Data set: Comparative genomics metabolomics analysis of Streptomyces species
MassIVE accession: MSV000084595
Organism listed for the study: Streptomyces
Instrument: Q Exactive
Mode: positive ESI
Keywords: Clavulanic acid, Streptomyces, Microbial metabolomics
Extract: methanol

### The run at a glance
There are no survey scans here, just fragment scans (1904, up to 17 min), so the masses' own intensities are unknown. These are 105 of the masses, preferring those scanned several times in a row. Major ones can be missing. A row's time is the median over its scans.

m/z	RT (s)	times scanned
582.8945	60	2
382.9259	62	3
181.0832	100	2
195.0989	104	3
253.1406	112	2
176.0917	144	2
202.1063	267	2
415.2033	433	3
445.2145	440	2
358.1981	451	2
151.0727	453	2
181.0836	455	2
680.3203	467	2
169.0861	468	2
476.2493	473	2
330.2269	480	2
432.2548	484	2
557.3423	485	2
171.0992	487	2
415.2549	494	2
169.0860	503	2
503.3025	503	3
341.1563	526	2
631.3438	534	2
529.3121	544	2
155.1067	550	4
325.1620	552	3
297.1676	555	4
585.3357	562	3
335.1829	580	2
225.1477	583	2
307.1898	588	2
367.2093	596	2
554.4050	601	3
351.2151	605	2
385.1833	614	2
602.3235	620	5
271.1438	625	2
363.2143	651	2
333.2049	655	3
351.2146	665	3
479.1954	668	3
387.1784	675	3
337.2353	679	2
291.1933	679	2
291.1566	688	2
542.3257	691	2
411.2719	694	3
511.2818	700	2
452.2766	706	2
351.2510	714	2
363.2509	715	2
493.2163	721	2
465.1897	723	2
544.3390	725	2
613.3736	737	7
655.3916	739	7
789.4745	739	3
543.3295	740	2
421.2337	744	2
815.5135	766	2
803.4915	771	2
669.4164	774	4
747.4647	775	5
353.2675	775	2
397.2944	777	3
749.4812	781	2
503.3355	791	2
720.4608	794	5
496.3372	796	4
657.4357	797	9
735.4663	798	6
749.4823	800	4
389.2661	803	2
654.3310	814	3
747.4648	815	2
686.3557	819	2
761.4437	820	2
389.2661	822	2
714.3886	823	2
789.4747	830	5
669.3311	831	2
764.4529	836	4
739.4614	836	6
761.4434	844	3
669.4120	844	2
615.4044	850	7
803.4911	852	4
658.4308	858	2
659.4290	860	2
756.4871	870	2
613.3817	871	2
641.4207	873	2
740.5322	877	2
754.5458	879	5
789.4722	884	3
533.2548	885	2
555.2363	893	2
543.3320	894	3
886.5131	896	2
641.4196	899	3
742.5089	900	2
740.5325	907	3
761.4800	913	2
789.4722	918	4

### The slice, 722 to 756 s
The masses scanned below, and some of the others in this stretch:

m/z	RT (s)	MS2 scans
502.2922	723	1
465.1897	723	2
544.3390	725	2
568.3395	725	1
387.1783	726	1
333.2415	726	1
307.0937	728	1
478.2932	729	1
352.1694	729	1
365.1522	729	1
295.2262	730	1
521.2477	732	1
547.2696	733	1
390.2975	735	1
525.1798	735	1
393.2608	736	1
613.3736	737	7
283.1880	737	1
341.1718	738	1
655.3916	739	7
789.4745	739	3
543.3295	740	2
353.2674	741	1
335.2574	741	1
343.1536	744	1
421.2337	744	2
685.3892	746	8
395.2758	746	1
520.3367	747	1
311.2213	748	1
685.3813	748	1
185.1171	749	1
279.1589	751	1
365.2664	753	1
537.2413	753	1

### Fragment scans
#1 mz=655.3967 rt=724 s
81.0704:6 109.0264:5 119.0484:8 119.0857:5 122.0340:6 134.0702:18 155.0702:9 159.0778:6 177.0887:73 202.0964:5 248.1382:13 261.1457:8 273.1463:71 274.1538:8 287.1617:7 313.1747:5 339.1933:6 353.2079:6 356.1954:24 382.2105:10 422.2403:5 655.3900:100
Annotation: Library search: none. Formula: undetermined. Low-mass fragments fit 155.0702 C8H11O3+, 119.0857 C9H11+, 81.0704 C6H9+.

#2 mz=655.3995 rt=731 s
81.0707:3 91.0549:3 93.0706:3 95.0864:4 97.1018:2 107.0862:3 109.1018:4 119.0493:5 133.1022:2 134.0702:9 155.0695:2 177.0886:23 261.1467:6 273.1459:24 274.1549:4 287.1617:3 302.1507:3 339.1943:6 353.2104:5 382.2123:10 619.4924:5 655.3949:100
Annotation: Likely formula C40H56O6 ([M+Na]+, ion C40H56NaO6+). Class: Prenol lipids.
Peak formulas, by exact mass:
- 655.3949 precursor
- 382.2123 C22H31NaO4+•
- 353.2104 C21H30NaO3+
- 339.1943 C20H28NaO3+
- 302.1507 C16H23NaO4+•
- 287.1617 C16H24NaO3+
- 274.1549 C15H23NaO3+•
- 273.1459 C15H22NaO3+
- 261.1467 C14H22NaO3+
- 177.0886 C9H14NaO2+
- 133.1022 C10H13+
- 119.0493 C8H7O+
- 109.1018 C8H13+
- 107.0862 C8H11+
- 97.1018 C7H13+
- 95.0864 C7H11+
- 93.0706 C7H9+
- 91.0549 C7H7+
- 81.0707 C6H9+

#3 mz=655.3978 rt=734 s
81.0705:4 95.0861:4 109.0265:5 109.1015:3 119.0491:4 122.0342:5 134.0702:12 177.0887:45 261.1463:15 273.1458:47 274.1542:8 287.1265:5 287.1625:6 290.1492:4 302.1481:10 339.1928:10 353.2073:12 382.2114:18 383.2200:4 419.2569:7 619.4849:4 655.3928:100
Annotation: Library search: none. Formula: undetermined. Low-mass fragments fit 119.0491 C8H7O+, 109.1015 C8H13+, 95.0861 C7H11+, 81.0705 C6H9+.

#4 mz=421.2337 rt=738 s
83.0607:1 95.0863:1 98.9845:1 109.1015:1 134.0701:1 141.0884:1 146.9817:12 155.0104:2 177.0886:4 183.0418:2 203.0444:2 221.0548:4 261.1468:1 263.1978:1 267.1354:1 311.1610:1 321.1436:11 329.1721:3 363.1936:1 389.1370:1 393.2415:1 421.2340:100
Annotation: Likely formula C18H39O7P ([M+Na]+, ion C18H39NaO7P+).
Structure candidates for C18H39O7P [M+Na]+, most likely first:
- Tri(butoxyethyl)phosphate, CCCCOCCOP(=O)(OCCOCCCC)OCCOCCCC 0.16
- other 0.84
Peak formulas, by exact mass:
- 421.2340 precursor
- 329.1721 C13H30O7P+
- 321.1436 C12H27NaO6P+
- 267.1354 C11H24O5P+
- 221.0548 C6H15NaO5P+
- 203.0444 C6H13NaO4P+
- 146.9817 C2H5NaO4P+
- 141.0884 C6H14NaO2+
- 109.1015 C8H13+
- 95.0863 C7H11+

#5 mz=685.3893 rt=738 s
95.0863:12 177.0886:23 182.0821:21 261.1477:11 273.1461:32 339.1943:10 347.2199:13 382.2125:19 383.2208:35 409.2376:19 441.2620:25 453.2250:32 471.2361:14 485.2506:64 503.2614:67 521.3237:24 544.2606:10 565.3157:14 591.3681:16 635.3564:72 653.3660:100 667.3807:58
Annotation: Likely formula C37H58O10 ([M+Na]+, ion C37H58NaO10+).
Peak formulas, by exact mass:
- 653.3660 C36H54NaO9+
- 521.3237 C31H46NaO5+
- 503.2614 C26H40NaO8+
- 485.2506 C26H38NaO7+
- 471.2361 C25H36NaO7+
- 453.2250 C25H34NaO6+
- 441.2620 C25H38NaO5+
- 409.2376 C26H33O4+
- 383.2208 C22H32NaO4+
- 382.2125 C22H31NaO4+•
- 347.2199 C19H32NaO4+
- 339.1943 C20H28NaO3+
- 273.1461 C15H22NaO3+
- 261.1477 C14H22NaO3+
- 177.0886 C9H14NaO2+
- 95.0863 C7H11+

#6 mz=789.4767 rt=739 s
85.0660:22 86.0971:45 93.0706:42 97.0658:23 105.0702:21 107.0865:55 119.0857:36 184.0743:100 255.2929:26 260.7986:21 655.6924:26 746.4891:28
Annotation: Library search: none. Formula: undetermined. Low-mass fragments fit 119.0857 C9H11+, 105.0702 C8H9+, 93.0706 C7H9+, 86.0971 C5H12N+.

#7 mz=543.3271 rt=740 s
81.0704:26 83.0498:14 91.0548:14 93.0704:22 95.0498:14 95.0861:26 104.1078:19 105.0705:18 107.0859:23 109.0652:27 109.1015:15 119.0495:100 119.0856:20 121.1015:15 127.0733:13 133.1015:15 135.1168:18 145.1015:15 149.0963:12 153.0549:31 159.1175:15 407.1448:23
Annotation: Best ion formula, uncertain: C30H48NaO7+. This ion alone may not settle the call.
Peak formulas, by exact mass:
- 159.1175 C12H15+
- 153.0549 C8H9O3+
- 149.0963 C10H13O+
- 145.1015 C11H13+
- 135.1168 C10H15+
- 133.1015 C10H13+
- 127.0733 C5H12NaO2+
- 121.1015 C9H13+
- 119.0856 C9H11+
- 119.0495 C8H7O+
- 109.1015 C8H13+
- 109.0652 C7H9O+
- 107.0859 C8H11+
- 105.0705 C8H9+
- 95.0861 C7H11+
- 95.0498 C6H7O+
- 93.0704 C7H9+
- 91.0548 C7H7+
- 83.0498 C5H7O+
- 81.0704 C6H9+

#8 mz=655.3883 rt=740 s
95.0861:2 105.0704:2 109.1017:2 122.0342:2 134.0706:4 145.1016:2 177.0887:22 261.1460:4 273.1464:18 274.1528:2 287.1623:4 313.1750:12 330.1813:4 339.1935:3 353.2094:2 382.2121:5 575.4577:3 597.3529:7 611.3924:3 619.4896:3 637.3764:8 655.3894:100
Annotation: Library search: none. Formula: undetermined. Low-mass fragments fit 145.1016 C11H13+, 109.1017 C8H13+, 105.0704 C8H9+, 95.0861 C7H11+.

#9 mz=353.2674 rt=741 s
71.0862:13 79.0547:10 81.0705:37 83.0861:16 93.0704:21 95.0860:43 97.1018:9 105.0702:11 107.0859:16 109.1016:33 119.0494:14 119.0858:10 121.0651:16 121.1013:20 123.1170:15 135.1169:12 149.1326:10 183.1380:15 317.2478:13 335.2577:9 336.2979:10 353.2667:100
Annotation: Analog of FA 18:2;O; mass difference +56.0262, +C3H4O. Ion C21H37O4+, neutral C21H36O4. Treat the relationship as a lead only.
Peak formulas, by exact mass:
- 353.2667 precursor
- 317.2478 C21H33O2+
- 149.1326 C11H17+
- 135.1169 C10H15+
- 123.1170 C9H15+
- 121.1013 C9H13+
- 119.0858 C9H11+
- 109.1016 C8H13+
- 107.0859 C8H11+
- 105.0702 C8H9+
- 97.1018 C7H13+
- 95.0860 C7H11+
- 93.0704 C7H9+
- 83.0861 C6H11+
- 81.0705 C6H9+
- 79.0547 C6H7+
- 71.0862 C5H11+

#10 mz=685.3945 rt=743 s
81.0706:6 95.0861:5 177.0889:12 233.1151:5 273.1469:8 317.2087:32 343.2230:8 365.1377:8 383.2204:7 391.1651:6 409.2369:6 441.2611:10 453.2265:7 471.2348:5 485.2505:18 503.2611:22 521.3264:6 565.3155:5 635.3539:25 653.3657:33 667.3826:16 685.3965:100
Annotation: Likely formula C37H58O10 ([M+Na]+, ion C37H58NaO10+).
Peak formulas, by exact mass:
- 685.3965 precursor
- 667.3826 C37H56NaO9+
- 653.3657 C36H54NaO9+
- 521.3264 C31H46NaO5+
- 503.2611 C26H40NaO8+
- 485.2505 C26H38NaO7+
- 453.2265 C25H34NaO6+
- 441.2611 C25H38NaO5+
- 409.2369 C24H34NaO4+
- 383.2204 C22H32NaO4+
- 365.1377 C20H22NaO5+
- 317.2087 C18H30NaO3+
- 273.1469 C15H22NaO3+
- 233.1151 C12H18NaO3+
- 177.0889 C9H14NaO2+
- 95.0861 C7H11+
- 81.0706 C6H9+

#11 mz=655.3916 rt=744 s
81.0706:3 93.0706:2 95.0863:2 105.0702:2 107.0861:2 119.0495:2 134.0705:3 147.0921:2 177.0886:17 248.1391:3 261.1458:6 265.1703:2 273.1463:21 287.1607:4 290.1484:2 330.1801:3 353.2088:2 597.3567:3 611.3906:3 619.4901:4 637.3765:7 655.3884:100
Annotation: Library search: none. Formula: undetermined. Low-mass fragments fit 147.0921 C9H11N2+, 107.0861 C8H11+, 105.0702 C8H9+, 95.0863 C7H11+, 93.0706 C7H9+, 81.0706 C6H9+.

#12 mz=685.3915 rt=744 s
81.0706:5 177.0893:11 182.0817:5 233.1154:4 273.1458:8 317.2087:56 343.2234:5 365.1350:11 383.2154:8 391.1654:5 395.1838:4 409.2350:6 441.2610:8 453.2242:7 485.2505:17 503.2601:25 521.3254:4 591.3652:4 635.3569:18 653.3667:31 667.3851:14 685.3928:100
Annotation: Likely formula C37H58O10 ([M+Na]+, ion C37H58NaO10+).
Peak formulas, by exact mass:
- 685.3928 precursor
- 667.3851 C37H56NaO9+
- 653.3667 C36H54NaO9+
- 591.3652 C35H52NaO6+
- 521.3254 C31H46NaO5+
- 441.2610 C25H38NaO5+
- 409.2350 C24H34NaO4+
- 395.1838 C22H28NaO5+
- 317.2087 C18H30NaO3+
- 233.1154 C12H18NaO3+
- 177.0893 C9H14NaO2+
- 81.0706 C6H9+

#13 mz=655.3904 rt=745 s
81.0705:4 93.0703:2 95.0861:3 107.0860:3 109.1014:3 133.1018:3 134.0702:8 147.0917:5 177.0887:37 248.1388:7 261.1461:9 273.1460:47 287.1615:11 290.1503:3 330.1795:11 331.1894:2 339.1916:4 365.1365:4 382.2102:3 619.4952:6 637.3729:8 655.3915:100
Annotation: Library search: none. Formula: undetermined. Low-mass fragments fit 147.0917 C9H11N2+, 133.1018 C10H13+, 109.1014 C8H13+, 107.0860 C8H11+, 95.0861 C7H11+, 93.0703 C7H9+, 81.0705 C6H9+.

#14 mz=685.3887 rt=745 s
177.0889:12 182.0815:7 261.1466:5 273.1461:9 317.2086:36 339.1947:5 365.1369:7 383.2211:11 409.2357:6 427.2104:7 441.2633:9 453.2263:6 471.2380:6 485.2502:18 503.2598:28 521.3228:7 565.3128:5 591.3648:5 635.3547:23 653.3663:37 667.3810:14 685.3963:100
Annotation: Likely formula C37H58O10 ([M+Na]+, ion C37H58NaO10+).
Peak formulas, by exact mass:
- 685.3963 precursor
- 667.3810 C37H56NaO9+
- 653.3663 C36H54NaO9+
- 453.2263 C25H34NaO6+
- 427.2104 C23H32NaO6+
- 409.2357 C24H34NaO4+
- 383.2211 C22H32NaO4+
- 365.1369 C20H22NaO5+
- 339.1947 C20H28NaO3+
- 317.2086 C18H30NaO3+
- 273.1461 C15H22NaO3+
- 261.1466 C14H22NaO3+
- 177.0889 C9H14NaO2+

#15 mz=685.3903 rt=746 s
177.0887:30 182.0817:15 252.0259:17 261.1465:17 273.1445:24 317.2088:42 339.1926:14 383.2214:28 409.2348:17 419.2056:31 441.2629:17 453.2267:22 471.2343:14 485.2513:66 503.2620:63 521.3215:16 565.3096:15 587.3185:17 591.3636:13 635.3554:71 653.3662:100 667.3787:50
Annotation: Likely formula C37H58O10 ([M+Na]+, ion C37H58NaO10+).
Peak formulas, by exact mass:
- 653.3662 C36H54NaO9+
- 503.2620 C26H40NaO8+
- 485.2513 C26H38NaO7+
- 453.2267 C25H34NaO6+
- 441.2629 C25H38NaO5+
- 419.2056 C21H32NaO7+
- 409.2348 C24H34NaO4+
- 317.2088 C18H30NaO3+
- 261.1465 C14H22NaO3+
- 177.0887 C9H14NaO2+

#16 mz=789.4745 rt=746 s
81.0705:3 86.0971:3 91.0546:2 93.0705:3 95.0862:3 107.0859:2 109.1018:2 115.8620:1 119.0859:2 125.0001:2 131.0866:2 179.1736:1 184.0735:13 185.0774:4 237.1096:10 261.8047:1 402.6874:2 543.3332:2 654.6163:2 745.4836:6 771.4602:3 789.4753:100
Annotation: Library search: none. Formula: undetermined. Low-mass fragments fit 119.0859 C9H11+, 109.1018 C8H13+, 107.0859 C8H11+, 95.0862 C7H11+, 93.0705 C7H9+, 91.0546 C7H7+, 86.0971 C5H12N+, 81.0705 C6H9+.

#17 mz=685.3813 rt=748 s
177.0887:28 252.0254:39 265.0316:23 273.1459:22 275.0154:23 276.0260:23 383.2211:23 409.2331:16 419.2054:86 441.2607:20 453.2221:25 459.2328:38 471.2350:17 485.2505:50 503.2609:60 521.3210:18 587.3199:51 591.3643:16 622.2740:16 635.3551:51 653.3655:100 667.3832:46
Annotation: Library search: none. Formula: undetermined.

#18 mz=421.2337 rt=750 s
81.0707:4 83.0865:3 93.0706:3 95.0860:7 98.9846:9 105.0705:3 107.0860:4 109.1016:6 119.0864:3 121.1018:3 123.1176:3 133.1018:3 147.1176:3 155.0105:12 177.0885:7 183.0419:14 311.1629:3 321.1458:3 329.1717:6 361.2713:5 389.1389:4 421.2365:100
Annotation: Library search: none. Formula: undetermined. Low-mass fragments fit 147.1176 C11H15+, 133.1018 C10H13+, 123.1176 C9H15+, 121.1018 C9H13+, 109.1016 C8H13+, 107.0860 C8H11+, 105.0705 C8H9+, 95.0860 C7H11+, 93.0706 C7H9+.

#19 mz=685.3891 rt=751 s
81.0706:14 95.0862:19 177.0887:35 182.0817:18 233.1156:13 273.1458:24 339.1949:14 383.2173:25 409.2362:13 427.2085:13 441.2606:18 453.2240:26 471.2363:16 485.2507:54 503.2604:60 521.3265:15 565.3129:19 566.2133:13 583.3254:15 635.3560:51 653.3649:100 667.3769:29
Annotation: Likely formula C37H58O10 ([M+Na]+, ion C37H58NaO10+).
Peak formulas, by exact mass:
- 583.3254 C32H48NaO8+
- 521.3265 C31H46NaO5+
- 485.2507 C26H38NaO7+
- 471.2363 C25H36NaO7+
- 409.2362 C24H34NaO4+
- 339.1949 C20H28NaO3+
- 273.1458 C15H22NaO3+
- 233.1156 C12H18NaO3+
- 177.0887 C9H14NaO2+
- 95.0862 C7H11+
- 81.0706 C6H9+

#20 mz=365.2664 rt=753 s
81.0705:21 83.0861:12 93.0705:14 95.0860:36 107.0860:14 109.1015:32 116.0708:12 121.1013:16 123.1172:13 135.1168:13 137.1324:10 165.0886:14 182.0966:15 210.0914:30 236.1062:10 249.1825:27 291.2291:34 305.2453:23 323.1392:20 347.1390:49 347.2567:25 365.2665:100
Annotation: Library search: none. Formula: undetermined. Neutral losses: H2O to 347.2567, C2H4O2 to 305.2453. Low-mass fragments fit 137.1324 C10H17+, 135.1168 C10H15+, 123.1172 C9H15+, 121.1013 C9H13+, 116.0708 C5H10NO2+, 109.1015 C8H13+, 107.0860 C8H11+, 95.0860 C7H11+, 93.0705 C7H9+, 83.0861 C6H11+, 81.0705 C6H9+.

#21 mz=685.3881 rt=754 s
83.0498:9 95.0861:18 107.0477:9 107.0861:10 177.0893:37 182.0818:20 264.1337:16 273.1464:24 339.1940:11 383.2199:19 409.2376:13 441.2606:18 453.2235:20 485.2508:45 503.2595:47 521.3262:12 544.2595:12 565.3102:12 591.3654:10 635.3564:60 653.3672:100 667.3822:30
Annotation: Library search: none. Formula: undetermined. Low-mass fragments fit 107.0861 C8H11+, 95.0861 C7H11+, 83.0498 C5H7O+.

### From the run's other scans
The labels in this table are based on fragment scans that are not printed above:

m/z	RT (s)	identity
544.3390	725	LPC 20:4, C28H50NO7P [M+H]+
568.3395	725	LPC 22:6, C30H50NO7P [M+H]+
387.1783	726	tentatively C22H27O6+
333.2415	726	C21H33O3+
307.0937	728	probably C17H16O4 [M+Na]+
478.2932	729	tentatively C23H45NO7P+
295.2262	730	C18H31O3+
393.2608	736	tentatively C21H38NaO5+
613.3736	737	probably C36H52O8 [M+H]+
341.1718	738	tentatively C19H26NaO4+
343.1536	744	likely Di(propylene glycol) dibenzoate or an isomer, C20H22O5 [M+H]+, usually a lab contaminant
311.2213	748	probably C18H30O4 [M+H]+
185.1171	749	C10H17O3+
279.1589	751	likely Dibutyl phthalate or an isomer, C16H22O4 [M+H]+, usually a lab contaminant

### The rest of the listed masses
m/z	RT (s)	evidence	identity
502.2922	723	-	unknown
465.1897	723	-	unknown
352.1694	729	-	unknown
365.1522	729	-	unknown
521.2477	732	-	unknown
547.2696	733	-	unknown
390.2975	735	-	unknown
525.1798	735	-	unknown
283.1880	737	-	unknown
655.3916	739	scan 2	probably C40H56O6 [M+Na]+
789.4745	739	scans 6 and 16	unknown
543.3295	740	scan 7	tentatively C30H48NaO7+
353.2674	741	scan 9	C21H37O4+
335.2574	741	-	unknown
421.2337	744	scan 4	probably C18H39O7P [M+Na]+
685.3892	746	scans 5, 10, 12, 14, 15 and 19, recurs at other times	probably C37H58O10 [M+Na]+ (perhaps background, or a peak's tail)
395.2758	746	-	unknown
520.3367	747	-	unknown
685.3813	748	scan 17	unknown
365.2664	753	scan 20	unknown
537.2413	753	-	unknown